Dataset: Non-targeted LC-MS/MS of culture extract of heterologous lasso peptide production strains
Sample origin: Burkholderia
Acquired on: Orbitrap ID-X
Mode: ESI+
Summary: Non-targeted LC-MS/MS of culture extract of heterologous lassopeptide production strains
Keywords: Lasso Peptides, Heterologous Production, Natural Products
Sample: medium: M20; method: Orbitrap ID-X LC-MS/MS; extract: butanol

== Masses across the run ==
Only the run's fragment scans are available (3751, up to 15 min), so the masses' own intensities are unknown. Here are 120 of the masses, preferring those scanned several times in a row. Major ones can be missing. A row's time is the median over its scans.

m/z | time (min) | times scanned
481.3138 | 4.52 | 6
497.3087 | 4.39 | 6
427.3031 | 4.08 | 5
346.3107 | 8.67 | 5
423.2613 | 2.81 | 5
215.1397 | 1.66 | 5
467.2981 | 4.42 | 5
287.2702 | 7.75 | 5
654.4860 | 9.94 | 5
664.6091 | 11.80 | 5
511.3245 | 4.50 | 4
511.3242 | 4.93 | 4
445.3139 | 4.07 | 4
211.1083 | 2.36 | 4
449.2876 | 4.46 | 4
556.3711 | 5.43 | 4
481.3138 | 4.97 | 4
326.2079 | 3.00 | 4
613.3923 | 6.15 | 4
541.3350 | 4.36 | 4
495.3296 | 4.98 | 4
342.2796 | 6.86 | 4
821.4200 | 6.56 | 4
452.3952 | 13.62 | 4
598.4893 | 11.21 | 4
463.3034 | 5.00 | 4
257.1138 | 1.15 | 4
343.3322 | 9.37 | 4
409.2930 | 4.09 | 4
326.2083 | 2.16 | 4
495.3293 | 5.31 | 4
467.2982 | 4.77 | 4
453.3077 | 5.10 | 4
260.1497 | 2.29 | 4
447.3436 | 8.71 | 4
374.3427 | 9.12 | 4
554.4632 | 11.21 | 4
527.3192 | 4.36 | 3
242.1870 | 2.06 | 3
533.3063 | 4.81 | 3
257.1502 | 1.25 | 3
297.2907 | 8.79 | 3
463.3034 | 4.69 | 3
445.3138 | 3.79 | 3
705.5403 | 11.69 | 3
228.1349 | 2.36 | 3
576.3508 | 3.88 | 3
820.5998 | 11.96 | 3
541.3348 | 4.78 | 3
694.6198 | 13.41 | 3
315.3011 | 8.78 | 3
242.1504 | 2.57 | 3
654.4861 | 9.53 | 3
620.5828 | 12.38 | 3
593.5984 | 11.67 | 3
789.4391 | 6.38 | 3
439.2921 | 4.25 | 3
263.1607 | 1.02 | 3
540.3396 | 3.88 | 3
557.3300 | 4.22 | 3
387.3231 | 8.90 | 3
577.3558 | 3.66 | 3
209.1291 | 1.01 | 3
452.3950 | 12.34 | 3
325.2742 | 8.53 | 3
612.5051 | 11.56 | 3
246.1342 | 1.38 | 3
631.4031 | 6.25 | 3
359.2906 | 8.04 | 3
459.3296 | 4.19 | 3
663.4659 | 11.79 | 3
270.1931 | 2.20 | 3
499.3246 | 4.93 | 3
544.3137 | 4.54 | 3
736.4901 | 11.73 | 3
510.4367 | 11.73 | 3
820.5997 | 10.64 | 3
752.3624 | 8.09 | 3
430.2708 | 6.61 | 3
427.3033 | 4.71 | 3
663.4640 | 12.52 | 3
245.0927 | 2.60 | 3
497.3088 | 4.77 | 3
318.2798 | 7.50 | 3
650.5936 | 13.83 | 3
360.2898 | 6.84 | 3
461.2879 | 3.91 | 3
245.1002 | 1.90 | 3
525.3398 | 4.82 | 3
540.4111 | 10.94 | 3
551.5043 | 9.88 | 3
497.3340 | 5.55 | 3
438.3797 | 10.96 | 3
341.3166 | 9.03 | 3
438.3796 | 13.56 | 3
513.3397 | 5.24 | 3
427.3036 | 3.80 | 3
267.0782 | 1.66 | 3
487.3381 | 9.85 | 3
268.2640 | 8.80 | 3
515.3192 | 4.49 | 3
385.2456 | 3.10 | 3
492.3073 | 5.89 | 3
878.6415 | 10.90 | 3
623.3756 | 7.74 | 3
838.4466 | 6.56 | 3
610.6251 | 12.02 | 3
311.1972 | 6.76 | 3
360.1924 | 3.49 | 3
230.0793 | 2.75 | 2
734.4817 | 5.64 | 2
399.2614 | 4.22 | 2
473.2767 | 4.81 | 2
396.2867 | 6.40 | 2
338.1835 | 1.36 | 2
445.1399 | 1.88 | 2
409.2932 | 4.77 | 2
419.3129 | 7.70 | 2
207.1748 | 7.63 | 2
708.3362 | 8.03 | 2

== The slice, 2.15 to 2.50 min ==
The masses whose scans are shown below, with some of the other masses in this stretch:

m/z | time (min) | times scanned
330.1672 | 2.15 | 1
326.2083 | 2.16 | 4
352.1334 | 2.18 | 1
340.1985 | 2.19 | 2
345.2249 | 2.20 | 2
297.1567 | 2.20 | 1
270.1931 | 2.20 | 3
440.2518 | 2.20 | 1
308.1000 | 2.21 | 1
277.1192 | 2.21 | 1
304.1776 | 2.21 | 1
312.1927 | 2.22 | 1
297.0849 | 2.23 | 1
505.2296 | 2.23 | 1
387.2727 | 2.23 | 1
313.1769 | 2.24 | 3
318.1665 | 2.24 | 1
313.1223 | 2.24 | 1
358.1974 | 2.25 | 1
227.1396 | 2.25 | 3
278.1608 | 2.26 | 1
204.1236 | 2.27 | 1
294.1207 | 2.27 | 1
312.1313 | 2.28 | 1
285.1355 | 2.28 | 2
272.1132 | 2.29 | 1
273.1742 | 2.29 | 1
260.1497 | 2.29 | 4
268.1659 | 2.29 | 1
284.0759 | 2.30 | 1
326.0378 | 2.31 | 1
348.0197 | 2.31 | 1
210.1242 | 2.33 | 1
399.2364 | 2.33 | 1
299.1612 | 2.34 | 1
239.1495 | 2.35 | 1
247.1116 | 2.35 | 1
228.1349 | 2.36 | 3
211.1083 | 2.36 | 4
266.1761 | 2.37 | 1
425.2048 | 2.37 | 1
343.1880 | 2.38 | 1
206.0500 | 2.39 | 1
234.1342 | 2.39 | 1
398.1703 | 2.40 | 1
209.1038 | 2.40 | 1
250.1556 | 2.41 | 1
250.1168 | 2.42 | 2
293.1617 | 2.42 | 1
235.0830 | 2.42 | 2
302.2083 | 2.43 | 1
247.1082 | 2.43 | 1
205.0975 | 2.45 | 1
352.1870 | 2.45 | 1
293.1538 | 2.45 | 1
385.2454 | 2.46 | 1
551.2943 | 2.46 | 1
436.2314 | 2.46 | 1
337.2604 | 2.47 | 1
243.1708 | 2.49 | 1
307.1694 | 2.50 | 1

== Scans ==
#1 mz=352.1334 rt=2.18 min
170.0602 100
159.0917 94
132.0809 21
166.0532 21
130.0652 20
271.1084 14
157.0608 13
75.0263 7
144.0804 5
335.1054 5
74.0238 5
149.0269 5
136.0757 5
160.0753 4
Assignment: Tentatively CS(=O)CCC(NC(=O)C(N)Cc1c[nH]c2ccccc12)C(=O)O or a related isomer (C16H21N3O4S, [M+H]+). Estimated probability 0.60.
Annotated peaks: 335.1054 C16H19N2O4S+ (NH3 lost); 271.1084 C15H15N2O3+; 166.0532 C5H12NO3S+; 160.0753 C10H10NO+; 159.0917 C10H11N2+; 157.0608 C6H9N2O3+; 149.0269 C5H9O3S+; 144.0804 C10H10N+; 136.0757 C8H10NO+; 132.0809 C9H10N+; 130.0652 C9H8N+; 75.0263 C3H7S+; 74.0238 C2H4NO2+

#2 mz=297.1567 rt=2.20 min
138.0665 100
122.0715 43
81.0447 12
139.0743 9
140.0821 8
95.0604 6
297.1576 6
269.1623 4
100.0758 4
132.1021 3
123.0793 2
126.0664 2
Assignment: Tentative formulas, best first: C13H21N4O4+, score 0.56. If right, neutral C13H20N4O4, [M+H]+. Under C13H21N4O4+: peaks explained: 140.0821 C6H10N3O+, 138.0665 C6H8N3O+, 122.0715 C6H8N3+, 95.0604 C5H7N2+, 81.0447 C4H5N2+.

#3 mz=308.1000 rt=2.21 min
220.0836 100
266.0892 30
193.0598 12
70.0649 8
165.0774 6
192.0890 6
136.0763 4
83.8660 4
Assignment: Losses from the precursor: C2H2O to 266.0892. Low-mass fragments fit 70.0649 C4H8N+.

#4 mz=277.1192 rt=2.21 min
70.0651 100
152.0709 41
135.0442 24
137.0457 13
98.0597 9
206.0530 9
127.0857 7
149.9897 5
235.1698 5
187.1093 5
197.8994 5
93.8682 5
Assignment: Ion C14H17N2O4+, likely [M+H]+ of C14H16N2O4; structure open. Estimated probability 0.79.
Ranked candidates for C14H16N2O4 [M+H]+: JS-3, O=C1NC(Cc2ccc(O)c(O)c2)C(=O)N2CCCC12 36%; 2-[2-(2-carbamoylpyrrolidin-1-yl)-2-oxoethyl]benzoic acid, NC(=O)C1CCCN1C(=O)Cc1ccccc1C(=O)O 3%; other 61%
Annotated peaks: 152.0709 C8H10NO2+; 135.0442 C8H7O2+; 127.0857 C6H11N2O+; 98.0597 C5H8NO+; 70.0651 C4H8N+

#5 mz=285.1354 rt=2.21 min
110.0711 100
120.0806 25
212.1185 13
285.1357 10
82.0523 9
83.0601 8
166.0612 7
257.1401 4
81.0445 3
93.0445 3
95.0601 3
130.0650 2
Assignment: Likely CYCLO(-HIS-PHE), O=C1NC(Cc2cnc[nH]2)C(=O)NC1Cc1ccccc1 or a close isomer (C15H16N4O2, [M+H]+). Estimated probability 0.71.
Annotated peaks: 285.1357 C15H17N4O2+ (precursor); 212.1185 C13H14N3+ (C2H3NO2 lost); 166.0612 C7H8N3O2+; 120.0806 C8H10N+; 110.0711 C5H8N3+; 83.0601 C4H7N2+

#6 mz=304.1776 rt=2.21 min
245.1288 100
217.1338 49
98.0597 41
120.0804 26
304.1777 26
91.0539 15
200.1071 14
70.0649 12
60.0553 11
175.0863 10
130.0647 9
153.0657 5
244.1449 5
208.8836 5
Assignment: Likely N=C(N)NCCCC1NC(=O)C(Cc2ccccc2)NC1=O or a close isomer (C15H21N5O2, [M+H]+). Estimated probability 0.73.
Annotated peaks: 304.1777 C15H22N5O2+ (precursor); 245.1288 C14H17N2O2+ (CH5N3 lost); 244.1449 C14H18N3O+ (CH4N2O lost); 217.1338 C13H17N2O+ (C2H5N3O lost); 200.1071 C13H14NO+; 175.0863 C10H11N2O+; 153.0657 C7H9N2O2+; 130.0647 C9H8N+; 120.0804 C8H10N+; 98.0597 C5H8NO+; 91.0539 C7H7+; 70.0649 C4H8N+

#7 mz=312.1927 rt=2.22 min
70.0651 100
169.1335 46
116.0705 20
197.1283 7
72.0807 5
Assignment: Ion C15H26N3O4+, likely [M+H]+ of C15H25N3O4; structure open. Estimated probability 1.00.
Ranked candidates for C15H25N3O4 [M+H]+: Pro-Val-Pro, CC(C)C(NC(=O)C1CCCN1)C(=O)N1CCCC1C(=O)O 51%; Val-pro-pro, CC(C)C(N)C(=O)N1CCCC1C(=O)N1CCCC1C(=O)O 6%; other 43%
Annotated peaks: 197.1283 C10H17N2O2+; 169.1335 C9H17N2O+; 116.0705 C5H10NO2+; 72.0807 C4H10N+; 70.0651 C4H8N+

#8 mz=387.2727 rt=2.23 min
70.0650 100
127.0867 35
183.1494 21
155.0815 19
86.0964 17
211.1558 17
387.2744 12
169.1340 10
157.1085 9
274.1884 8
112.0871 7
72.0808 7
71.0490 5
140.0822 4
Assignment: Ion C17H35N6O4+, likely [M+H]+ of C17H34N6O4; structure open. This scan alone may not settle the call. Estimated probability 0.87.
Ranked candidates for C17H34N6O4 [M+H]+: Arg-Val-Ile, CCC(C)C(NC(=O)C(NC(=O)C(N)CCCN=C(N)N)C(C)C)C(=O)O 13%; Arg-Val-Leu, CC(C)CC(NC(=O)C(NC(=O)C(N)CCCN=C(N)N)C(C)C)C(=O)O 8%; other 79%
Annotated peaks: 387.2744 C17H35N6O4+ (precursor); 274.1884 C11H24N5O3+; 211.1558 C10H19N4O+; 183.1494 C10H19N2O+; 169.1340 C9H17N2O+; 157.1085 C6H13N4O+; 155.0815 C7H11N2O2+; 140.0822 C6H10N3O+; 127.0867 C6H11N2O+; 112.0871 C5H10N3+; 86.0964 C5H12N+; 72.0808 C4H10N+; 71.0490 C4H7O+; 70.0650 C4H8N+

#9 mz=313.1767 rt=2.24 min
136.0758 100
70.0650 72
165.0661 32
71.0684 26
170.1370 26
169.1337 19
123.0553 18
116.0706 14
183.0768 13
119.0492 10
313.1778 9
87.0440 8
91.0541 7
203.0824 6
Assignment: Ion formula probably C15H25N2O5+. Another ion of the same compound would help confirm this. Estimated probability 0.50.
Annotated peaks: 313.1778 C15H25N2O5+ (precursor); 183.0768 C8H11N2O3+; 169.1337 C9H17N2O+; 165.0661 C8H9N2O2+; 136.0758 C8H10NO+; 123.0553 C6H7N2O+; 119.0492 C8H7O+; 116.0706 C5H10NO2+; 91.0541 C7H7+; 87.0440 C4H7O2+; 70.0650 C4H8N+

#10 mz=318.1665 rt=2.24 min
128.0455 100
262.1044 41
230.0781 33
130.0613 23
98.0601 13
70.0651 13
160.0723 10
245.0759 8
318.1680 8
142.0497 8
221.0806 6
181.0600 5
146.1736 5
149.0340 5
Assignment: Ion C13H24N3O6+, likely [M+H]+ of C13H23N3O6; structure open. Estimated probability 0.73.
Annotated peaks: 318.1680 C13H24N3O6+ (precursor); 262.1044 C9H16N3O6+ (C4H8 lost); 245.0759 C9H13N2O6+ (C4H11N lost); 230.0781 C8H12N3O5+ (C5H12O lost); 221.0806 C12H13O4+; 160.0723 C5H10N3O3+; 149.0340 C7H5N2O2+; 142.0497 C6H8NO3+; 130.0613 C4H8N3O2+; 128.0455 C4H6N3O2+; 98.0601 C5H8NO+; 70.0651 C4H8N+

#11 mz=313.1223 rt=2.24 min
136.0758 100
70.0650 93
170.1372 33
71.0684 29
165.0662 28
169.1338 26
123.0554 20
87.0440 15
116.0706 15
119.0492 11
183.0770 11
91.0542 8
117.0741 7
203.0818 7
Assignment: Tentatively Tyr-Met, CSCCC(NC(=O)C(N)Cc1ccc(O)cc1)C(=O)O or a related isomer (C14H20N2O4S, [M+H]+). Estimated probability 0.59.
Annotated peaks: 203.0818 C11H11N2O2+; 183.0770 C8H11N2O3+; 169.1338 C9H17N2O+; 165.0662 C8H9N2O2+; 136.0758 C8H10NO+; 123.0554 C6H7N2O+; 119.0492 C8H7O+; 116.0706 C5H10NO2+; 91.0542 C7H7+; 87.0440 C4H7O2+; 70.0650 C4H8N+

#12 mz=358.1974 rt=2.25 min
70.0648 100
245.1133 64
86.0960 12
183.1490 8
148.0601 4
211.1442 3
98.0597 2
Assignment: Tentatively Ile-Pro-Glu, CCC(C)C(N)C(=O)N1CCCC1C(=O)NC(CCC(=O)O)C(=O)O or a related isomer (C16H27N3O6, [M+H]+). Estimated probability 0.53.
Ranked candidates for C16H27N3O6 [M+H]+: Ile-Pro-Glu, CCC(C)C(N)C(=O)N1CCCC1C(=O)NC(CCC(=O)O)C(=O)O 13%; Leu-Pro-Glu, CC(C)CC(N)C(=O)N1CCCC1C(=O)NC(CCC(=O)O)C(=O)O 10%; other 77%
Annotated peaks: 245.1133 C10H17N2O5+; 183.1490 C10H19N2O+; 86.0960 C5H12N+; 70.0648 C4H8N+

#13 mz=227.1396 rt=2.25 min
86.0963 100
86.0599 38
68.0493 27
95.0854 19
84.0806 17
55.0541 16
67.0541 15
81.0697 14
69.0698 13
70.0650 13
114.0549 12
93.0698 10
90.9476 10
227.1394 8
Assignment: Ion C11H19N2O3+, likely [M+H]+ of C11H18N2O3; structure open. Estimated probability 0.95.
Annotated peaks: 227.1394 C11H19N2O3+ (precursor); 114.0549 C5H8NO2+; 95.0854 C7H11+; 93.0698 C7H9+; 86.0963 C5H12N+; 86.0599 C4H8NO+; 84.0806 C5H10N+; 81.0697 C6H9+; 70.0650 C4H8N+; 69.0698 C5H9+; 68.0493 C4H6N+; 67.0541 C5H7+; 55.0541 C4H7+

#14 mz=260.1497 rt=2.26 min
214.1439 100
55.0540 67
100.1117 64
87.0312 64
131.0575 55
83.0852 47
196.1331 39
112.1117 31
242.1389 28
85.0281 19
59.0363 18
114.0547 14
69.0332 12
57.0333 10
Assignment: The ion is C12H22NO5+. Estimated probability 1.00.
Annotated peaks: 242.1389 C12H20NO4+ (H2O lost); 214.1439 C11H20NO3+ (CH2O2 lost); 196.1331 C11H18NO2+ (CH2O2 + H2O lost); 114.0547 C5H8NO2+; 112.1117 C7H14N+; 100.1117 C6H14N+; 85.0281 C4H5O2+; 83.0852 C6H11+; 69.0332 C4H5O+; 57.0333 C3H5O+; 55.0540 C4H7+

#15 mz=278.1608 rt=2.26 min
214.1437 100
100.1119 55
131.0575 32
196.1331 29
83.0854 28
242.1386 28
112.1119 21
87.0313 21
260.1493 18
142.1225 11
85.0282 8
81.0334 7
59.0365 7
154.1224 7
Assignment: Ion C12H24NO6+, likely [M+H]+ of C12H23NO6; structure open. Estimated probability 0.97.
Annotated peaks: 260.1493 C12H22NO5+ (H2O lost); 242.1386 C12H20NO4+ (2 H2O lost); 214.1437 C11H20NO3+ (CH2O2 + H2O lost); 196.1331 C11H18NO2+; 154.1224 C9H16NO+; 142.1225 C8H16NO+; 112.1119 C7H14N+; 100.1119 C6H14N+; 85.0282 C4H5O2+; 83.0854 C6H11+; 81.0334 C5H5O+

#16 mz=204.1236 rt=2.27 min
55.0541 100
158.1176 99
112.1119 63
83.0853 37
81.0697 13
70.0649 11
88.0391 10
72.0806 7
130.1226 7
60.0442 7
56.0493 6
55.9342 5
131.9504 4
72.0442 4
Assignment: The ion is C9H18NO4+. Estimated probability 1.00.
Annotated peaks: 158.1176 C8H16NO2+ (CH2O2 lost); 130.1226 C7H16NO+ (C2H2O3 lost); 112.1119 C7H14N+ (C2H4O4 lost); 88.0391 C3H6NO2+; 83.0853 C6H11+; 81.0697 C6H9+; 72.0806 C4H10N+; 70.0649 C4H8N+; 60.0442 C2H6NO+; 56.0493 C3H6N+; 55.0541 C4H7+

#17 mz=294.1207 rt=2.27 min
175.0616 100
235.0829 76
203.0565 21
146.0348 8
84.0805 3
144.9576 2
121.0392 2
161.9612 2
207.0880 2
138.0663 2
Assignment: Ion formula probably C12H16N5O4+. Estimated probability 0.51.
Annotated peaks: 235.0829 C10H11N4O3+ (C2H5NO lost); 203.0565 C9H7N4O2+ (C3H9NO2 lost); 175.0616 C8H7N4O+; 146.0348 C7H4N3O+

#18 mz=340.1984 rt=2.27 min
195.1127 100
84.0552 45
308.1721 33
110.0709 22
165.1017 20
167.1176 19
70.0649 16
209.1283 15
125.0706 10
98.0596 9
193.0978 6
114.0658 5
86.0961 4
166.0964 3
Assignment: Ion C15H26N5O4+, likely [M+H]+ of C15H25N5O4; structure open. Estimated probability 0.86.
Annotated peaks: 308.1721 C14H22N5O3+ (CH4O lost); 209.1283 C11H17N2O2+; 195.1127 C10H15N2O2+; 193.0978 C10H13N2O2+; 167.1176 C9H15N2O+; 165.1017 C9H13N2O+; 125.0706 C6H9N2O+; 114.0658 C4H8N3O+; 110.0709 C5H8N3+; 98.0596 C5H8NO+; 84.0552 C3H6N3+; 70.0649 C4H8N+

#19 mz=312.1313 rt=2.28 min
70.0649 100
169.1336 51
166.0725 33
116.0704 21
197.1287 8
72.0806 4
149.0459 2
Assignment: Ion formula probably C12H18N5O5+. Estimated probability 0.51.
Annotated peaks: 197.1287 C10H17N2O2+; 169.1336 C9H17N2O+; 166.0725 C6H8N5O+; 116.0704 C5H10NO2+; 72.0806 C4H10N+; 70.0649 C4H8N+

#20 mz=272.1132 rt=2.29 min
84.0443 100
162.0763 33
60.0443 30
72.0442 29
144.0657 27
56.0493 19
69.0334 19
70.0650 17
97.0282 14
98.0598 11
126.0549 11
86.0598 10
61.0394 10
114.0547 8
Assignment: Ion C12H18NO6+, likely [M+H]+ of C12H17NO6; structure open. Estimated probability 0.97.
Annotated peaks: 162.0763 C6H12NO4+; 144.0657 C6H10NO3+; 126.0549 C6H8NO2+; 114.0547 C5H8NO2+; 98.0598 C5H8NO+; 97.0282 C5H5O2+; 86.0598 C4H8NO+; 84.0443 C4H6NO+; 72.0442 C3H6NO+; 70.0650 C4H8N+; 69.0334 C4H5O+; 60.0443 C2H6NO+; 56.0493 C3H6N+

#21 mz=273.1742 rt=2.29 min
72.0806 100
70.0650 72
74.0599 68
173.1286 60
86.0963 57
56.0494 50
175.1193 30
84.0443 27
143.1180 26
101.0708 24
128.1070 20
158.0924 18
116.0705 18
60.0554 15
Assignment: Low-mass fragments fit 143.1180 C7H15N2O+, 128.1070 C7H14NO+, 101.0708 C4H9N2O+, 86.0963 C5H12N+, 84.0443 C4H6NO+, 74.0599 C3H8NO+, 72.0806 C4H10N+, 70.0650 C4H8N+, 56.0494 C3H6N+.

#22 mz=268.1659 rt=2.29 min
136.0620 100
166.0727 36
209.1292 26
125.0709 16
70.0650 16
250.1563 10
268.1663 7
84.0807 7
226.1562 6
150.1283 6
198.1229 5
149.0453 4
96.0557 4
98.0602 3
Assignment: The ion is C13H22N3O3+. This scan alone may not settle the call.

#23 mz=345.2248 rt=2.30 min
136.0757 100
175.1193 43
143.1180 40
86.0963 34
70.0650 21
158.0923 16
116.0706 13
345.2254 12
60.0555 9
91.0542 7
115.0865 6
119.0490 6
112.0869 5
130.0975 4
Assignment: Tentatively Gly-Ile-Arg, CCC(C)C(NC(=O)CN)C(=O)NC(CCCN=C(N)N)C(=O)O or a related isomer (C14H28N6O4, [M+H]+). Estimated probability 0.51.
Annotated peaks: 345.2254 C14H29N6O4+ (precursor); 175.1193 C6H15N4O2+; 158.0923 C6H12N3O2+; 143.1180 C7H15N2O+; 136.0757 C8H10NO+; 119.0490 C8H7O+; 116.0706 C5H10NO2+; 115.0865 C5H11N2O+; 112.0869 C5H10N3+; 91.0542 C7H7+; 86.0963 C5H12N+; 70.0650 C4H8N+

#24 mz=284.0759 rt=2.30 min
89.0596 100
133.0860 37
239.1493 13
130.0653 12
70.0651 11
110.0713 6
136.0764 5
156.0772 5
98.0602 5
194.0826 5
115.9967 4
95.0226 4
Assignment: Tentative formulas, best first: C12H14NO7+, score 0.29. Low-mass fragments fit 136.0764 C8H10NO+, 133.0860 C6H13O3+, 130.0653 C9H8N+, 110.0713 C5H8N3+, 89.0596 C4H9O2+, 70.0651 C4H8N+.

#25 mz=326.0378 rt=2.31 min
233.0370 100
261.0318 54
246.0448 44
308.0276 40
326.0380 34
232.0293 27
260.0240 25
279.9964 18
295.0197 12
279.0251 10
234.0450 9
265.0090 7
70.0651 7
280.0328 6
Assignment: [M+H]+ of C11H11N5O3S2, probably Urothion, CSc1c(C(O)CO)sc2nc3nc(N)[nH]c(=O)c3nc12. Estimated probability 0.76.
Ranked candidates for C11H11N5O3S2 [M+H]+: Urothion, CSc1c(C(O)CO)sc2nc3nc(N)[nH]c(=O)c3nc12 76%; other 24%
Annotated peaks: 326.0380 C11H12N5O3S2+ (precursor); 308.0276 C11H10N5O2S2+ (H2O lost); 295.0197 C10H9N5O2S2+•; 280.0328 C10H10N5OS2+ (CH2O2 lost); 279.9964 C9H6N5O2S2+ (C2H6O lost); 279.0251 C10H9N5OS2+•; 261.0318 C10H7N5O2S+•; 260.0240 C10H6N5O2S+; 246.0448 C10H8N5OS+ (CH4O2S lost); 234.0450 C9H8N5OS+ (C2H4O2S lost); 232.0293 C9H6N5OS+ (C2H6O2S lost); 70.0651 C4H8N+

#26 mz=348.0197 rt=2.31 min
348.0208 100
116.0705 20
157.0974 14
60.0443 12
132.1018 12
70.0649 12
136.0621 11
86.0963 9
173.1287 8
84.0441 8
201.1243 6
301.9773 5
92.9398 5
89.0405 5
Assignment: Appears at about the same time as scan 25, and together they fit one molecule, C11H11N5O3S2, as [M+H]+ there and [M+Na]+ here. That would make the ion C11H11N5NaO3S2+.

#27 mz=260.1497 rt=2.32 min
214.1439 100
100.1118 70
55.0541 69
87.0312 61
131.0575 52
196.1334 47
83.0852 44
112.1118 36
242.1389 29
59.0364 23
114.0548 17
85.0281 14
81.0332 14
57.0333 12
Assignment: Comes out with scan 15, and the two masses fit one molecule, C12H23NO6, as [M+H]+ there and [M+H-H2O]+ here. That would make the ion C12H22NO5+.
Annotated peaks: 242.1389 C12H20NO4+ (H2O lost); 214.1439 C11H20NO3+ (CH2O2 lost); 196.1334 C11H18NO2+ (CH2O2 + H2O lost); 114.0548 C5H8NO2+; 112.1118 C7H14N+; 100.1118 C6H14N+; 85.0281 C4H5O2+; 83.0852 C6H11+; 81.0332 C5H5O+; 57.0333 C3H5O+; 55.0541 C4H7+

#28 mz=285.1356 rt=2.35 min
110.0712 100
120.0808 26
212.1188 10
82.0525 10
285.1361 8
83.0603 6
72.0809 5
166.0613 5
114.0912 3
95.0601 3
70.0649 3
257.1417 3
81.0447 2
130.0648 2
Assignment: Tentatively CYCLO(-HIS-PHE), O=C1NC(Cc2cnc[nH]2)C(=O)NC1Cc1ccccc1 or a related isomer (C15H16N4O2, [M+H]+). Estimated probability 0.70.
Annotated peaks: 285.1361 C15H17N4O2+ (precursor); 212.1188 C13H14N3+ (C2H3NO2 lost); 166.0613 C7H8N3O2+; 120.0808 C8H10N+; 110.0712 C5H8N3+; 83.0603 C4H7N2+; 72.0809 C4H10N+

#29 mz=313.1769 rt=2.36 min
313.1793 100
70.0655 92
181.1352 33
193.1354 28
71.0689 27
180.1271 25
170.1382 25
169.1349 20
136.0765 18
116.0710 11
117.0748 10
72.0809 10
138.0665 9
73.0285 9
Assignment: Losses from the precursor: C5H8O4 to 181.1352. Low-mass fragments fit 116.0710 C5H10NO2+, 73.0285 C3H5O2+, 72.0809 C4H10N+, 70.0655 C4H8N+.

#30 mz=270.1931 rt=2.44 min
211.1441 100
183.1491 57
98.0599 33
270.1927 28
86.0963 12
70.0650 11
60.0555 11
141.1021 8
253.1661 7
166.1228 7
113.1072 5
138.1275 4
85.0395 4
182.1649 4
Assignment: Ion C12H24N5O2+, likely [M+H]+ of C12H23N5O2; structure open. Estimated probability 1.00.
Ranked candidates for C12H23N5O2 [M+H]+: cyclo(L-Leu-Arg), CC(C)CC1NC(=O)C(CCCNC(=N)N)NC1=O 44%; CCC(C)C1NC(=O)C(CCCNC(=N)N)NC1=O (in silico) 7%; other 49%
Annotated peaks: 270.1927 C12H24N5O2+ (precursor); 253.1661 C12H21N4O2+ (NH3 lost); 211.1441 C11H19N2O2+ (CH5N3 lost); 183.1491 C10H19N2O+ (C2H5N3O lost); 182.1649 C10H20N3+ (C2H4N2O2 lost); 166.1228 C10H16NO+; 141.1021 C7H13N2O+; 138.1275 C9H16N+; 113.1072 C6H13N2+; 98.0599 C5H8NO+; 86.0963 C5H12N+; 85.0395 C3H5N2O+; 70.0650 C4H8N+

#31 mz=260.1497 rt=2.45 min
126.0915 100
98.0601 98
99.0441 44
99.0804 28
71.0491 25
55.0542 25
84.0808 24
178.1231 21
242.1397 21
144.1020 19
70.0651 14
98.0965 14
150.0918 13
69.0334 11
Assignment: Elutes with scan 15, and together they fit one molecule, C12H23NO6, as [M+H]+ there and [M+H-H2O]+ here. So this ion is probably C12H22NO5+.
Annotated peaks: 242.1397 C12H20NO4+ (H2O lost); 178.1231 C11H16NO+; 150.0918 C9H12NO+; 144.1020 C7H14NO2+; 126.0915 C7H12NO+; 99.0804 C6H11O+; 99.0441 C5H7O2+; 98.0965 C6H12N+; 98.0601 C5H8NO+; 84.0808 C5H10N+; 71.0491 C4H7O+; 70.0651 C4H8N+; 69.0334 C4H5O+; 55.0542 C4H7+

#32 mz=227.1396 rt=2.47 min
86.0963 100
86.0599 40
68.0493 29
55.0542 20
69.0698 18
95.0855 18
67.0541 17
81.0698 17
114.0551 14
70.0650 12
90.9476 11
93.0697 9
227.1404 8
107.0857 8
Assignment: Ion C11H19N2O3+, likely [M+H]+ of C11H18N2O3; structure open. Estimated probability 0.94.
Ranked candidates for C11H18N2O3 [M+H]+: cyclo(L-Leu-L-4-Hyp), CC(C)CC1NC(=O)C2CC(O)CN2C1=O 6%; CC(C)CC1NC(=O)C2C(O)CCN2C1=O 6%; CCC(C)C1NC(=O)C2CC(O)CN2C1=O 5%; CCC(C)C1NC(=O)C2C(O)CCN2C1=O 5%; other 78%
Annotated peaks: 227.1404 C11H19N2O3+ (precursor); 114.0551 C5H8NO2+; 107.0857 C8H11+; 95.0855 C7H11+; 93.0697 C7H9+; 86.0963 C5H12N+; 86.0599 C4H8NO+; 81.0698 C6H9+; 70.0650 C4H8N+; 69.0698 C5H9+; 68.0493 C4H6N+; 67.0541 C5H7+; 55.0542 C4H7+

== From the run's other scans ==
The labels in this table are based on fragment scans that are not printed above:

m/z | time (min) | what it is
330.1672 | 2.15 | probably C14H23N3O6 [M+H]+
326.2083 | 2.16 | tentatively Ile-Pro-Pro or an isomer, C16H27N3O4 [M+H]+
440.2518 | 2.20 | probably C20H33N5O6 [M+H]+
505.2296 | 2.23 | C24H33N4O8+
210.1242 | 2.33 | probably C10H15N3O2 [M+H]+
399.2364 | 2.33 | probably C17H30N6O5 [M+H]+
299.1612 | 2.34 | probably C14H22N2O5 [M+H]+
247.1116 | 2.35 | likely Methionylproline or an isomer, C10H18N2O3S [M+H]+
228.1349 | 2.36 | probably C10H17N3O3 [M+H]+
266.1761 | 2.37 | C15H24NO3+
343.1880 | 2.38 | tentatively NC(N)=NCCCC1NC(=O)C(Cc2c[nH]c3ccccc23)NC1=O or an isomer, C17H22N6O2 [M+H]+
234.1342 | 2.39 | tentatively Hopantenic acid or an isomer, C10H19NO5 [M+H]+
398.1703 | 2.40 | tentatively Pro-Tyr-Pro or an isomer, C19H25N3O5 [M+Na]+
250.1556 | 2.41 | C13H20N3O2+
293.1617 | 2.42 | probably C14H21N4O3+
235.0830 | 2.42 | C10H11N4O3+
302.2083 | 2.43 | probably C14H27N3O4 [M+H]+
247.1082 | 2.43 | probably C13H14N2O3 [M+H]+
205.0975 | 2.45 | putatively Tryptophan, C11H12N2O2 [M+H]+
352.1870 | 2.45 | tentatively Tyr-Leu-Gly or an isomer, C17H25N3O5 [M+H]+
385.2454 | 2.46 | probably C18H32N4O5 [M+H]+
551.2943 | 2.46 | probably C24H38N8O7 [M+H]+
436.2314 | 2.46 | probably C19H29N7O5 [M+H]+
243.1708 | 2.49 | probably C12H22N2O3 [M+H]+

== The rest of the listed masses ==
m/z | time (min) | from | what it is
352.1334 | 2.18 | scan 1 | tentatively CS(=O)CCC(NC(=O)C(N)Cc1c[nH]c2ccccc12)C(=O)O or an isomer, C16H21N3O4S [M+H]+
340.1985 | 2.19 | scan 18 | probably C15H25N5O4 [M+H]+
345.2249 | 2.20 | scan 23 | tentatively Gly-Ile-Arg or an isomer, C14H28N6O4 [M+H]+
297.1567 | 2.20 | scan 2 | no label
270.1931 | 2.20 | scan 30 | probably C12H23N5O2 [M+H]+
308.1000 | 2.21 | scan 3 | no label
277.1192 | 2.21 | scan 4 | probably C14H16N2O4 [M+H]+
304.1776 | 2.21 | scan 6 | likely N=C(N)NCCCC1NC(=O)C(Cc2ccccc2)NC1=O or an isomer, C15H21N5O2 [M+H]+
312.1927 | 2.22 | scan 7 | probably C15H25N3O4 [M+H]+
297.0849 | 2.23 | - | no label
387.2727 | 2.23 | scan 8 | probably C17H34N6O4 [M+H]+
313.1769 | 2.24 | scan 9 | tentatively C15H25N2O5+
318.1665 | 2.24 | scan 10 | probably C13H23N3O6 [M+H]+
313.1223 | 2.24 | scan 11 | tentatively Tyr-Met or an isomer, C14H20N2O4S [M+H]+
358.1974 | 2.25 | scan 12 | tentatively Ile-Pro-Glu or an isomer, C16H27N3O6 [M+H]+
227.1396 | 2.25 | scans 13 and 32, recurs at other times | probably C11H18N2O3 [M+H]+ (perhaps background, or a peak's tail)
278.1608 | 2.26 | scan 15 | probably C12H23NO6 [M+H]+
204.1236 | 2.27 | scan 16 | C9H18NO4+
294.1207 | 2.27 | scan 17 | tentatively C12H16N5O4+
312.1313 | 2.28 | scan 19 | tentatively C12H18N5O5+
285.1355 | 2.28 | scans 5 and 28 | likely CYCLO(-HIS-PHE) or an isomer, C15H16N4O2 [M+H]+
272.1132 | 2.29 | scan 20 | probably C12H17NO6 [M+H]+
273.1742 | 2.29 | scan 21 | no label
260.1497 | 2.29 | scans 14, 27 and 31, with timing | probably [M+H-H2O]+ of the molecule that gives 278.1608 (C12H23NO6)
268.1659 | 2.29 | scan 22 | probably C13H22N3O3+
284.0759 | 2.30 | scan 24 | no label
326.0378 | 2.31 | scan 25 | likely Urothion, C11H11N5O3S2 [M+H]+
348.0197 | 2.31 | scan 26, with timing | probably [M+Na]+ of the molecule that gives 326.0378 (likely Urothion)
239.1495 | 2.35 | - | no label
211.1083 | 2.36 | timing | probably [M+H-NH3]+ of the molecule that gives 228.1349 (C10H17N3O3)
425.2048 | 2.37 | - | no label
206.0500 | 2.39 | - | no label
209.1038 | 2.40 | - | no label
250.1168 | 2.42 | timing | probably [M+Na]+ of the molecule that gives 228.1349 (C10H17N3O3)
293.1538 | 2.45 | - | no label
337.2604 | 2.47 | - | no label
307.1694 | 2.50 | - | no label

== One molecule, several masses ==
- At 2.26 min, 2 masses probably come from one molecule, C12H23NO6: 278.1608 [M+H]+ and 260.1497 [M+H-H2O]+.
- At 2.31 min, 2 masses probably come from one molecule, likely Urothion (C11H11N5O3S2): 326.0378 [M+H]+ and 348.0197 [M+Na]+.
- At 2.36 min, 3 masses probably come from one molecule, C10H17N3O3: 228.1349 [M+H]+, 250.1168 [M+Na]+ and 211.1083 [M+H-NH3]+.